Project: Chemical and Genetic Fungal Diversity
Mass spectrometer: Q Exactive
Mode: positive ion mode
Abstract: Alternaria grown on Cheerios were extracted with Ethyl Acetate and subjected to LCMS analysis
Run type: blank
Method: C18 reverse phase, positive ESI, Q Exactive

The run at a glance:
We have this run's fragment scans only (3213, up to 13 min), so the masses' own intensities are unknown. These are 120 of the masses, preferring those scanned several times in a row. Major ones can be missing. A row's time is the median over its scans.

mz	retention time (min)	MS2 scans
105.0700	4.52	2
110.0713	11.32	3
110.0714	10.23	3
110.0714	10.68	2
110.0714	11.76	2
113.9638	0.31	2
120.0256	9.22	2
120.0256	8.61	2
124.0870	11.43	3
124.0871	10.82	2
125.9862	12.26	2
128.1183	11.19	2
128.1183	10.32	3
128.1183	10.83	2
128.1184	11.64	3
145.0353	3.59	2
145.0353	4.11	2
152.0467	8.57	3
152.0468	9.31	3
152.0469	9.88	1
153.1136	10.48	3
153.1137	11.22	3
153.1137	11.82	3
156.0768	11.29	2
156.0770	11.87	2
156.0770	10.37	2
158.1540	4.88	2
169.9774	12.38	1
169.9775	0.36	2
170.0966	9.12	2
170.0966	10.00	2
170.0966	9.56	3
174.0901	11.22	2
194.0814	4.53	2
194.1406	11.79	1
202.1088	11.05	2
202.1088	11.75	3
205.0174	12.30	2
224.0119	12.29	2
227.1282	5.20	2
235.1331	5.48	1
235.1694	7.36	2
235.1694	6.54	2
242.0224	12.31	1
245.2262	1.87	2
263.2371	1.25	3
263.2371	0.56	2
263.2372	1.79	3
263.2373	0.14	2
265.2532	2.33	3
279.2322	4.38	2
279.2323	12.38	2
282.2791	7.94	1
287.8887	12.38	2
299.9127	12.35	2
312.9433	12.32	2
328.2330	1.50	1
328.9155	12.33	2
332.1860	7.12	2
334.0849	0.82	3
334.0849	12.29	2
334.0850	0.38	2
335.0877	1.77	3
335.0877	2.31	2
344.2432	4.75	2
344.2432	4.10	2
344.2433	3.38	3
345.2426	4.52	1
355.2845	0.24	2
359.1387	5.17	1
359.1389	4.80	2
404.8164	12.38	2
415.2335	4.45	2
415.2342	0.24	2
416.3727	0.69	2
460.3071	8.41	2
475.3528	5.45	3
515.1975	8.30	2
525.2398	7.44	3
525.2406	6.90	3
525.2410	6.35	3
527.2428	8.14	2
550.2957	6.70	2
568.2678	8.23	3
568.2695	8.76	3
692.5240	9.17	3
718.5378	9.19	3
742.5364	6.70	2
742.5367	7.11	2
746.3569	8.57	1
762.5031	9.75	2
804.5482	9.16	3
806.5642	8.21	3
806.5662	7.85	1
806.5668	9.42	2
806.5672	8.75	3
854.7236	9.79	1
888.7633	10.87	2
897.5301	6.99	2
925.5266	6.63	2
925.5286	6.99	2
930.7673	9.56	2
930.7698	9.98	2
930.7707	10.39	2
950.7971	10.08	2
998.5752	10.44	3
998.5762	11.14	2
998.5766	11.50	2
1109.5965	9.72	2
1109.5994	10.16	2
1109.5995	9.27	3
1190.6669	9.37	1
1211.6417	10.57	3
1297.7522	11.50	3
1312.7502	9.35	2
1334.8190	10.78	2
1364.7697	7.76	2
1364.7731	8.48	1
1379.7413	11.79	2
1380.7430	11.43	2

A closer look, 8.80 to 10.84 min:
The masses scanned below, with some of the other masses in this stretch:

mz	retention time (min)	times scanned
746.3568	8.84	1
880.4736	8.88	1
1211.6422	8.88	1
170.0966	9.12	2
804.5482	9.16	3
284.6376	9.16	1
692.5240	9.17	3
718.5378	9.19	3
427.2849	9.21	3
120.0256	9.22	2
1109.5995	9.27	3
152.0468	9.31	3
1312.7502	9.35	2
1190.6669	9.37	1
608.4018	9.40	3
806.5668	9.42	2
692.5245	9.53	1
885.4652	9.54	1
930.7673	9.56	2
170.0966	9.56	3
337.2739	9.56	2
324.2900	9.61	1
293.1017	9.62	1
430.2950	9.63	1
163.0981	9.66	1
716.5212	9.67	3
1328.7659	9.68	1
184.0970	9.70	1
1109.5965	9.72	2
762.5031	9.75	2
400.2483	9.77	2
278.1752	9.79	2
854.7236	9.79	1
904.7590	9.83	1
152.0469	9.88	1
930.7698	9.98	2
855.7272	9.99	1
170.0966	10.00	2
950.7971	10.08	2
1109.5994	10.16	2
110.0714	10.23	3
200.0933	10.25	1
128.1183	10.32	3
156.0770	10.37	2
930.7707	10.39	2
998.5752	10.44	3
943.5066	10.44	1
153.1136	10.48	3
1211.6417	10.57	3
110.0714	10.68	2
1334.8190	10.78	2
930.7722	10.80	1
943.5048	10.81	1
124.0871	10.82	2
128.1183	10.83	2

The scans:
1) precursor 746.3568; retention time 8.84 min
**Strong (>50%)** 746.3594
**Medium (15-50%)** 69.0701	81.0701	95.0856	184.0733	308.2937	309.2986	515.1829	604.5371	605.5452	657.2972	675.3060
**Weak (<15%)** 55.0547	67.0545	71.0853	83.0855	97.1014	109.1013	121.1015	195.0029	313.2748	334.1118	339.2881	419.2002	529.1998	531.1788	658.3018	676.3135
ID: By mass alone: 121.1015 C9H13+, 109.1013 C8H13+, 97.1014 C7H13+, 95.0856 C7H11+, 83.0855 C6H11+, 81.0701 C6H9+, 71.0853 C5H11+, 69.0701 C5H9+, 67.0545 C5H7+, 55.0547 C4H7+. No confident formula. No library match.

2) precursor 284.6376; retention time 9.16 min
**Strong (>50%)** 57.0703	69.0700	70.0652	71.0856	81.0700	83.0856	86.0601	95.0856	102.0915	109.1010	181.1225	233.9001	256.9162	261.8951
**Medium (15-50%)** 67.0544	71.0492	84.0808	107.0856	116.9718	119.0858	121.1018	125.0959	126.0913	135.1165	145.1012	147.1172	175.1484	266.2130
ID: By mass alone: 84.0808 C5H10N+, 83.0856 C6H11+, 81.0700 C6H9+, 71.0856 C5H11+, 71.0492 C4H7O+, 70.0652 C4H8N+, 69.0700 C5H9+, 67.0544 C5H7+, 57.0703 C4H9+. No confident formula. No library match.

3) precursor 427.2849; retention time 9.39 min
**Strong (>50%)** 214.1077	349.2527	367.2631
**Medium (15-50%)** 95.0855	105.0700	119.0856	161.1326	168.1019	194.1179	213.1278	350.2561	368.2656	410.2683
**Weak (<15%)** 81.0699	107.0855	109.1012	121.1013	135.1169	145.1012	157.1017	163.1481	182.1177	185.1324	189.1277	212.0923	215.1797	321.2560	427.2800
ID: The ion is C27H39O4+.
Fragment ions: 81.0699 = C6H9+; 95.0855 = C7H11+; 105.0700 = C8H9+; 107.0855 = C8H11+; 109.1012 = C8H13+; 119.0856 = C9H11+; 121.1013 = C9H13+; 135.1169 = C10H15+; 145.1012 = C11H13+; 157.1017 = C12H13+; 161.1326 = C12H17+; 163.1481 = C12H19+; 185.1324 = C14H17+; 189.1277 = C13H17O+; 213.1278 = C15H17O+; 215.1797 = C16H23+; 349.2527 = C25H33O+ (loss of C2H6O3); 367.2631 = C25H35O2+ (loss of C2H4O2); 427.2800 = C27H39O4+ precursor

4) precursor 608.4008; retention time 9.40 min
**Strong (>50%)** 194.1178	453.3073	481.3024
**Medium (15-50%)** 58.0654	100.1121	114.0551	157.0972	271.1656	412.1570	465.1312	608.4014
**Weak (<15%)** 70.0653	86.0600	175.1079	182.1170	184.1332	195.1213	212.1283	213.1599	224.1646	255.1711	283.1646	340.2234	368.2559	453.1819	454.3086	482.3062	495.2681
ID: Ion C31H54N5O7+, likely [M+H]+ of C31H53N5O7; structure open.
Fragment ions: 58.0654 = C3H8N+; 70.0653 = C4H8N+; 86.0600 = C4H8NO+; 100.1121 = C6H14N+; 114.0551 = C5H8NO2+; 157.0972 = C7H13N2O2+; 175.1079 = C7H15N2O3+; 182.1170 = C10H16NO2+; 184.1332 = C10H18NO2+; 194.1178 = C11H16NO2+; 212.1283 = C11H18NO3+; 213.1599 = C11H21N2O2+; 224.1646 = C13H22NO2+; 255.1711 = C13H23N2O3+; 271.1656 = C13H23N2O4+; 283.1646 = C14H23N2O4+; 340.2234 = C17H30N3O4+; 453.3073 = C23H41N4O5+ (loss of C8H13NO2); 481.3024 = C24H41N4O6+ (loss of C7H13NO); 608.4014 = C31H54N5O7+ precursor
Ranked candidates for C31H53N5O7 [M+H]+: CCC(C)C1NC(=O)C2CCCN2C(=O)C(C(C)CC)OC(=O)CCNC(=O)C(C)N(C)C(=O)C(C(C)CC)N(C)C1=O: 7%; CCC(C)C1N=C(O)C2CCCN2C(=O)C(CC(C)C)OC(=O)CCN=C(O)C(C)N(C)C(=O)C(C(C)CC)N(C)C1=O: 6%; other: 87%

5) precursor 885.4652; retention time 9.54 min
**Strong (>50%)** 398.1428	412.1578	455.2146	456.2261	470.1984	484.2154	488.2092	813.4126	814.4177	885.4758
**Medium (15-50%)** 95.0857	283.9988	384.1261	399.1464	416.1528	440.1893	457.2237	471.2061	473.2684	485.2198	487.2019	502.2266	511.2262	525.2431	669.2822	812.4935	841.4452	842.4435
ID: By mass alone: 95.0857 C7H11+. No confident formula. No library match.

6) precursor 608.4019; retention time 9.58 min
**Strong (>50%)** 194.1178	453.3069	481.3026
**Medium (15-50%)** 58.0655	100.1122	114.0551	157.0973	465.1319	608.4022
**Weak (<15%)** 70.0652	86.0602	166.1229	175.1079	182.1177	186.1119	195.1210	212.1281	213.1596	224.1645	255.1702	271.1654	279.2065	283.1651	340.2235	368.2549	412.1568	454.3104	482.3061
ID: Ion C31H54N5O7+, likely [M+H]+ of C31H53N5O7; structure open.
Fragment ions: 58.0655 = C3H8N+; 86.0602 = C4H8NO+; 100.1122 = C6H14N+; 114.0551 = C5H8NO2+; 157.0973 = C7H13N2O2+; 166.1229 = C10H16NO+; 175.1079 = C7H15N2O3+; 182.1177 = C10H16NO2+; 194.1178 = C11H16NO2+; 212.1281 = C11H18NO3+; 213.1596 = C11H21N2O2+; 224.1645 = C13H22NO2+; 255.1702 = C13H23N2O3+; 271.1654 = C13H23N2O4+; 279.2065 = C16H27N2O2+; 283.1651 = C14H23N2O4+; 340.2235 = C17H30N3O4+; 368.2549 = C19H34N3O4+; 453.3069 = C23H41N4O5+ (loss of C8H13NO2); 481.3026 = C24H41N4O6+ (loss of C7H13NO); 608.4022 = C31H54N5O7+ precursor
Ranked candidates for C31H53N5O7 [M+H]+: CCC(C)C1NC(=O)C2CCCN2C(=O)C(C(C)CC)OC(=O)CCNC(=O)C(C)N(C)C(=O)C(C(C)CC)N(C)C1=O: 7%; CCC(C)C1N=C(O)C2CCCN2C(=O)C(CC(C)C)OC(=O)CCN=C(O)C(C)N(C)C(=O)C(C(C)CC)N(C)C1=O: 6%; other: 87%

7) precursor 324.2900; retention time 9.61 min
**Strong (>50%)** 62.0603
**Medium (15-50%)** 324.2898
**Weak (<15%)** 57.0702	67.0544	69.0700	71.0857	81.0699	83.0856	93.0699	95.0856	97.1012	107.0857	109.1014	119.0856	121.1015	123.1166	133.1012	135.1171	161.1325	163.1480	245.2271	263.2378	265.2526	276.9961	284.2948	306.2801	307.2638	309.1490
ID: [M+H]+ of NAE 18:2, C20H37NO2.
Fragment ions: 62.0603 = C2H8NO+; 67.0544 = C5H7+; 69.0700 = C5H9+; 81.0699 = C6H9+; 83.0856 = C6H11+; 95.0856 = C7H11+; 109.1014 = C8H13+; 306.2801 = C20H36NO+ (loss of H2O); 324.2898 = C20H38NO2+ precursor

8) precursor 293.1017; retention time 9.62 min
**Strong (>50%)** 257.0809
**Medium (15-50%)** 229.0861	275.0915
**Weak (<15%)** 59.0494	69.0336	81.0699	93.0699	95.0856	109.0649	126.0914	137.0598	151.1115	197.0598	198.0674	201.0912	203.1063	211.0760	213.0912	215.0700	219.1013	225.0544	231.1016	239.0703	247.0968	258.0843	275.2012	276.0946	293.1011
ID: Level 2: Altenuene | C15H16O6 | [M+H]+ | C1C(O)C(O)C=C2c3cc(OC)cc(O)c3C(=O)OC12C.
Fragment ions: 197.0598 = C13H9O2+; 201.0912 = C13H13O2+ (loss of C2H4O4); 203.1063 = C13H15O2+ (loss of C2H2O4); 211.0760 = C14H11O2+; 213.0912 = C14H13O2+ (loss of CH4O4); 215.0700 = C13H11O3+ (loss of C2H6O3); 219.1013 = C13H15O3+ (loss of C2H2O3); 225.0544 = C14H9O3+; 229.0861 = C14H13O3+ (loss of CH2O2 + H2O); 231.1016 = C14H15O3+ (loss of CH2O3); 239.0703 = C15H11O3+ (loss of 3 H2O); 247.0968 = C14H15O4+ (loss of CH2O2); 257.0809 = C15H13O4+ (loss of 2 H2O); 275.0915 = C15H15O5+ (loss of H2O); 293.1011 = C15H17O6+ precursor

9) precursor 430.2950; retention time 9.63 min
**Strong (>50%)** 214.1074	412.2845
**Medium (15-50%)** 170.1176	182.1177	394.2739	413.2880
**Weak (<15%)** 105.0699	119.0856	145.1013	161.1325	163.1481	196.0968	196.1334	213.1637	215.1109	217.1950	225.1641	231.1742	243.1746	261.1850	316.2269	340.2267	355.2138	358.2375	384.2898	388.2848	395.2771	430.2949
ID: [M+H]+ of C26H39NO4; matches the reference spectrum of CCC(C)c1c(O)c(C(=O)C2C3C(C)CC(C)CC3C=CC2C2(C)OC2C)c(O)n1C.
Fragment ions: 105.0699 = C8H9+; 119.0856 = C9H11+; 145.1013 = C11H13+; 161.1325 = C12H17+; 163.1481 = C12H19+; 170.1176 = C9H16NO2+ from *c1c(O)c(C(C)CC)n(C)c1O; 182.1177 = C10H16NO2+; 196.0968 = C10H14NO3+ from *C(=O)c1c(O)c(C(C)CC)n(C)c1O; 196.1334 = C11H18NO2+; 213.1637 = C16H21+; 214.1074 = C10H16NO4+; 217.1950 = C16H25+; 225.1641 = C17H21+; 231.1742 = C16H23O+ (loss of C10H17NO3); 243.1746 = C17H23O+ (loss of C9H17NO3); 261.1850 = C17H25O2+ from *C(=O)C1C2C(C)CC(C)CC2C=CC1C1(C)OC1C; 316.2269 = C20H30NO2+ (loss of C6H10O2); 340.2267 = C22H30NO2+ (loss of C4H10O2); 358.2375 = C22H32NO3+ from *C1C=CC2CC(C)CC(C)C2C1C(=O)c1c(O)c(C(C)CC)n(C)c1O; 384.2898 = C25H38NO2+ (loss of CH2O2); 388.2848 = C24H38NO3+ (loss of C2H2O); 394.2739 = C26H36NO2+ (loss of 2 H2O); 412.2845 = C26H38NO3+ (loss of H2O); 430.2949 = C26H40NO4+ precursor

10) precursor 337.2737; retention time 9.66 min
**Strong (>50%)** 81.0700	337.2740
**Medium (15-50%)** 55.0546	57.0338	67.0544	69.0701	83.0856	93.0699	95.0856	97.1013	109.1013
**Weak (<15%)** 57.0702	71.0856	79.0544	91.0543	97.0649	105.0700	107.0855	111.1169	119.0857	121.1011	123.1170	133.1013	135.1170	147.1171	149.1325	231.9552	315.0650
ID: The ion is C21H37O3+.
Fragment ions: 55.0546 = C4H7+; 57.0338 = C3H5O+; 57.0702 = C4H9+; 67.0544 = C5H7+; 69.0701 = C5H9+; 71.0856 = C5H11+; 79.0544 = C6H7+; 81.0700 = C6H9+; 83.0856 = C6H11+; 91.0543 = C7H7+; 93.0699 = C7H9+; 95.0856 = C7H11+; 97.0649 = C6H9O+; 97.1013 = C7H13+; 105.0700 = C8H9+; 107.0855 = C8H11+; 109.1013 = C8H13+; 111.1169 = C8H15+; 119.0857 = C9H11+; 121.1011 = C9H13+; 123.1170 = C9H15+; 133.1013 = C10H13+; 135.1170 = C10H15+; 147.1171 = C11H15+ (loss of C10H22O3); 149.1325 = C11H17+ (loss of C10H20O3); 337.2740 = C21H37O3+ precursor

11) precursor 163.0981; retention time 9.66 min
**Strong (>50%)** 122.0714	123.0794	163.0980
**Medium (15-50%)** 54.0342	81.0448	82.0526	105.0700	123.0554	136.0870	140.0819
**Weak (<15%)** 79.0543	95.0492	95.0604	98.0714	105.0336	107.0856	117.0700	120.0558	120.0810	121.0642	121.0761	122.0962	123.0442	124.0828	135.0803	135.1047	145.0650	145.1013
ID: The ion is C8H11N4+.
Fragment ions: 54.0342 = C3H4N+ (loss of C5H7N3); 81.0448 = C4H5N2+ (loss of C4H6N2); 95.0604 = C5H7N2+ (loss of C3H4N2); 120.0558 = C6H6N3+ (loss of C2H5N); 121.0642 = C6H7N3+•; 122.0714 = C6H8N3+ (loss of C2H3N); 123.0794 = C6H9N3+•; 136.0870 = C7H10N3+ (loss of HCN); 163.0980 = C8H11N4+ precursor

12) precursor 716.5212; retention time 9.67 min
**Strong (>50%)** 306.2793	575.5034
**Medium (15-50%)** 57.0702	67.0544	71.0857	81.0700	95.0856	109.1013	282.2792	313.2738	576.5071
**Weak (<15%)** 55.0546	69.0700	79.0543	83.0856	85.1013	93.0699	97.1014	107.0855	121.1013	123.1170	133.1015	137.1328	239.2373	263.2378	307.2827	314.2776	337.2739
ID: PE 34:2, C39H74NO8P, [M+H]+; phosphatidylethanolamine by its class-specific fragments. Sum composition; the individual chains are not resolved.
Fragment ions: 55.0546 = C4H7+; 57.0702 = C4H9+; 67.0544 = C5H7+; 69.0700 = C5H9+; 71.0857 = C5H11+; 81.0700 = C6H9+; 83.0856 = C6H11+; 85.1013 = C6H13+; 93.0699 = C7H9+; 95.0856 = C7H11+; 97.1014 = C7H13+; 107.0855 = C8H11+; 109.1013 = C8H13+; 123.1170 = C9H15+; 239.2373 = C16H31O+; 263.2378 = C18H31O+; 282.2792 = C18H36NO+; 306.2793 = C20H36NO+; 313.2738 = C19H37O3+; 337.2739 = C21H37O3+; 575.5034 = C37H67O4+ (loss of C2H8NO4P)

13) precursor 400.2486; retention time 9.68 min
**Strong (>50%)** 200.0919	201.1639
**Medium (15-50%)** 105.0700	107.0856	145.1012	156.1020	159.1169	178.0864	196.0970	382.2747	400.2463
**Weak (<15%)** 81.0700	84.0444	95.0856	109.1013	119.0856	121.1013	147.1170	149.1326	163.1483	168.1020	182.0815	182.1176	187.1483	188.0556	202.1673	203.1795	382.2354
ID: Ion C24H34NO4+, likely [M+H]+ of C24H33NO4; structure open.
Fragment ions: 81.0700 = C6H9+; 84.0444 = C4H6NO+; 95.0856 = C7H11+; 105.0700 = C8H9+; 107.0856 = C8H11+; 109.1013 = C8H13+; 119.0856 = C9H11+; 121.1013 = C9H13+; 145.1012 = C11H13+; 147.1170 = C11H15+; 149.1326 = C11H17+; 156.1020 = C8H14NO2+; 159.1169 = C12H15+; 163.1483 = C12H19+; 168.1020 = C9H14NO2+; 178.0864 = C10H12NO2+; 182.0815 = C9H12NO3+; 182.1176 = C10H16NO2+; 187.1483 = C14H19+; 196.0970 = C10H14NO3+; 200.0919 = C9H14NO4+; 201.1639 = C15H21+ (loss of C9H13NO4); 203.1795 = C15H23+ (loss of C9H11NO4); 400.2463 = C24H34NO4+ precursor
Ranked candidates for C24H33NO4 [M+H]+: CC=CC=CC1C=CC2CC(C)CCC2C1(C)C(=O)C1C(=O)NC(C(C)O)C1=O: 17%; CC=CC=CC1C=CC2CC(C)CCC2C1(C)C(=O)C1=C(O)C(CO)N(C)C1=O (in silico): 7%; other: 76%

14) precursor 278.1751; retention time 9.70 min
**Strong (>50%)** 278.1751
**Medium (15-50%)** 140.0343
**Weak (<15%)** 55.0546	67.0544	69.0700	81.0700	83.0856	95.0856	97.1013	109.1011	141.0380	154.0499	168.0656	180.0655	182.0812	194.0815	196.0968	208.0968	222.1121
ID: Ion C16H24NO3+, likely [M+H]+ of C16H23NO3; structure open.
Fragment ions: 55.0546 = C4H7+; 67.0544 = C5H7+; 69.0700 = C5H9+; 81.0700 = C6H9+ (loss of C10H15NO3); 95.0856 = C7H11+ (loss of C9H13NO3); 97.1013 = C7H13+ (loss of C9H11NO3); 140.0343 = C6H6NO3+ (loss of C10H18); 154.0499 = C7H8NO3+ (loss of C9H16); 168.0656 = C8H10NO3+ (loss of C8H14); 180.0655 = C9H10NO3+ (loss of C7H14); 182.0812 = C9H12NO3+ (loss of C7H12); 194.0815 = C10H12NO3+ (loss of C6H12); 208.0968 = C11H14NO3+ (loss of C5H10); 278.1751 = C16H24NO3+ precursor
Ranked candidates for C16H23NO3 [M+H]+: Cordypyridone B, C=CC1(C)CC(C)CC(C)C1c1c(O)ccn(O)c1=O: 33%; CC1CC(C)C2c3c(ccn(O)c3=O)OC(C)C2(C)C1: 16%; C=CCC1CC(C)CC(C)C1c1c(O)ccn(O)c1=O: 12%; Hypocrellutin A, CC1CC(C)C2c3c(ccn(O)c3=O)OC(C)(C1)C2C: 10%; other: 29%

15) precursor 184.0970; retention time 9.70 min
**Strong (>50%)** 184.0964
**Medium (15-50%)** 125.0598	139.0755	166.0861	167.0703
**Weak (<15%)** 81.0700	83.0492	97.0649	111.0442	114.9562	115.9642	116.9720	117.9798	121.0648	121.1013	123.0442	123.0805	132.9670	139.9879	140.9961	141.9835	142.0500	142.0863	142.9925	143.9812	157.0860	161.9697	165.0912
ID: The ion is C9H14NO3+.
Fragment ions: 81.0700 = C6H9+ (loss of C3H5NO3); 83.0492 = C5H7O+ (loss of C4H7NO2); 97.0649 = C6H9O+ (loss of C3H5NO2); 111.0442 = C6H7O2+ (loss of C3H7NO); 121.0648 = C8H9O+ (loss of CH5NO2); 123.0442 = C7H7O2+ (loss of C2H7NO); 123.0805 = C8H11O+ (loss of CH3NO2); 125.0598 = C7H9O2+ (loss of C2H5NO); 139.0755 = C8H11O2+ (loss of CH3NO); 142.0500 = C6H8NO3+ (loss of C3H6); 142.0863 = C7H12NO2+ (loss of C2H2O); 157.0860 = C8H13O3+ (loss of HCN); 166.0861 = C9H12NO2+ (loss of H2O); 167.0703 = C9H11O3+ (loss of NH3); 184.0964 = C9H14NO3+ precursor
Ranked candidates for C9H13NO3 [M+H]+: 3-Aipta, CC(=O)C1=C(O)C(C(C)C)NC1=O: 10%; other: 90%

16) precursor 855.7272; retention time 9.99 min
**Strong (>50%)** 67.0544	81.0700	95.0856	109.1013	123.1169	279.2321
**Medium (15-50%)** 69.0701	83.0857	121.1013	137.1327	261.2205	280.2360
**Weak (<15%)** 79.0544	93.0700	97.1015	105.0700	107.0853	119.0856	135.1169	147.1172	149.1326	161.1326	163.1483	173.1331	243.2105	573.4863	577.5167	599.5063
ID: By mass alone: 173.1331 C13H17+, 163.1483 C12H19+, 161.1326 C12H17+, 149.1326 C11H17+, 147.1172 C11H15+, 137.1327 C10H17+, 135.1169 C10H15+, 123.1169 C9H15+, 121.1013 C9H13+, 119.0856 C9H11+, 109.1013 C8H13+, 107.0853 C8H11+, 105.0700 C8H9+, 97.1015 C7H13+, 95.0856 C7H11+, 93.0700 C7H9+, 83.0857 C6H11+, 81.0700 C6H9+, 79.0544 C6H7+, 69.0701 C5H9+, 67.0544 C5H7+. No confident formula. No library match.

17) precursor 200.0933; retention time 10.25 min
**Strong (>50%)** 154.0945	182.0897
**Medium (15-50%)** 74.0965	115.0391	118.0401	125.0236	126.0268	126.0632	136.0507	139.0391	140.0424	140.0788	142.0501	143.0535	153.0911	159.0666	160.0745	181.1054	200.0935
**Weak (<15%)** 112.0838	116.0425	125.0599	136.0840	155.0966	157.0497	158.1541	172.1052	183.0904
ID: Ion formula probably C10H10N5+. This ion alone may not settle the call.

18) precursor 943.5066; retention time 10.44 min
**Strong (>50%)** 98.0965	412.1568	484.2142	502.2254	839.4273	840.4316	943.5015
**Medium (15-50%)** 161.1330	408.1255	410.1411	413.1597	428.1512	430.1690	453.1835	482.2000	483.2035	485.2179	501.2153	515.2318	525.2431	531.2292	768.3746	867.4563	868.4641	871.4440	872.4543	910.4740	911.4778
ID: By mass alone: 161.1330 C12H17+, 98.0965 C6H12N+. No confident formula. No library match.

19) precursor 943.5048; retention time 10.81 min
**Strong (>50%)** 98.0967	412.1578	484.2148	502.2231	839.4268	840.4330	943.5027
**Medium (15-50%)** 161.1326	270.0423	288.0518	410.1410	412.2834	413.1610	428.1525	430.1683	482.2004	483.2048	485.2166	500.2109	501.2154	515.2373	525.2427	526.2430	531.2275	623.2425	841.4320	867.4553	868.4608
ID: By mass alone: 161.1326 C12H17+, 98.0967 C6H12N+. No confident formula. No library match.

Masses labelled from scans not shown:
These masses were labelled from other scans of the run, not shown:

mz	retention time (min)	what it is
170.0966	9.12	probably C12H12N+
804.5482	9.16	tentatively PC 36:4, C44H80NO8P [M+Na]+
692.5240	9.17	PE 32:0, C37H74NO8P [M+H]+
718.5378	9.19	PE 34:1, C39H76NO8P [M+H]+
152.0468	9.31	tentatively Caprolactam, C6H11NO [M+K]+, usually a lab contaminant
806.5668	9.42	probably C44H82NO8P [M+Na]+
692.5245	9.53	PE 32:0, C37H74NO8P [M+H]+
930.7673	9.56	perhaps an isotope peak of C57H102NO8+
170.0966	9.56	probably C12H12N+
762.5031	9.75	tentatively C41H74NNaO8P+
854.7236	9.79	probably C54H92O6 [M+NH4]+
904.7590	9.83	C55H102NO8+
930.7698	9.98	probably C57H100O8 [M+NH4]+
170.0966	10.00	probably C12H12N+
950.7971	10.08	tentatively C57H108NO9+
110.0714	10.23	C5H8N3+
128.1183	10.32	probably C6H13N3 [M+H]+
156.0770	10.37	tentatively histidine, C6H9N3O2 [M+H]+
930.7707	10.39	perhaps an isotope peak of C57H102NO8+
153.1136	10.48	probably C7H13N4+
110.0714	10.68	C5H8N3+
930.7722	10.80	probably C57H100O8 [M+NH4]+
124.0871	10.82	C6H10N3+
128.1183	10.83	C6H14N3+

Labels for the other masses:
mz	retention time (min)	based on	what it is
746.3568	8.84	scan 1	no label
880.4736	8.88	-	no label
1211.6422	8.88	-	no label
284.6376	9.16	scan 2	no label
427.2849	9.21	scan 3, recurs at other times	C27H39O4+ (perhaps background, or a peak's tail)
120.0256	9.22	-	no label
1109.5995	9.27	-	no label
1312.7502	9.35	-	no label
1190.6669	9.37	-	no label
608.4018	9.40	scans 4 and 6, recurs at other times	probably C31H53N5O7 [M+H]+ (perhaps background, or a peak's tail)
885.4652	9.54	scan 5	no label
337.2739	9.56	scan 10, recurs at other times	C21H37O3+ (perhaps background, or a peak's tail)
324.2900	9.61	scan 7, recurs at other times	NAE 18:2, C20H37NO2 [M+H]+ (perhaps background, or a peak's tail)
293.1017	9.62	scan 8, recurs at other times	putatively Altenuene, C15H16O6 [M+H]+ (perhaps background, or a peak's tail)
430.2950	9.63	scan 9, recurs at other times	putatively CCC(C)c1c(O)c(C(=O)C2C3C(C)CC(C)CC3C=CC2C2(C)OC2C)c(O)n1C, C26H39NO4 [M+H]+ (perhaps background, or a peak's tail)
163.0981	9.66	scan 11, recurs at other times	C8H11N4+ (perhaps background, or a peak's tail)
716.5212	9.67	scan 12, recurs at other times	PE 34:2, C39H74NO8P [M+H]+ (perhaps background, or a peak's tail)
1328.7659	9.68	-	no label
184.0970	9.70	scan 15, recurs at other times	C9H14NO3+ (perhaps background, or a peak's tail)
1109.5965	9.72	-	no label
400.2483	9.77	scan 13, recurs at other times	probably C24H33NO4 [M+H]+ (perhaps background, or a peak's tail)
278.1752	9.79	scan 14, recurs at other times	probably C16H23NO3 [M+H]+ (perhaps background, or a peak's tail)
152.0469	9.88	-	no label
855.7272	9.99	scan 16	no label
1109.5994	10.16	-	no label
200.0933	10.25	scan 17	tentatively C10H10N5+
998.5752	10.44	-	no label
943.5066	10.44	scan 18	no label
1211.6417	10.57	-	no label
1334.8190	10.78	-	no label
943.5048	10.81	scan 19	no label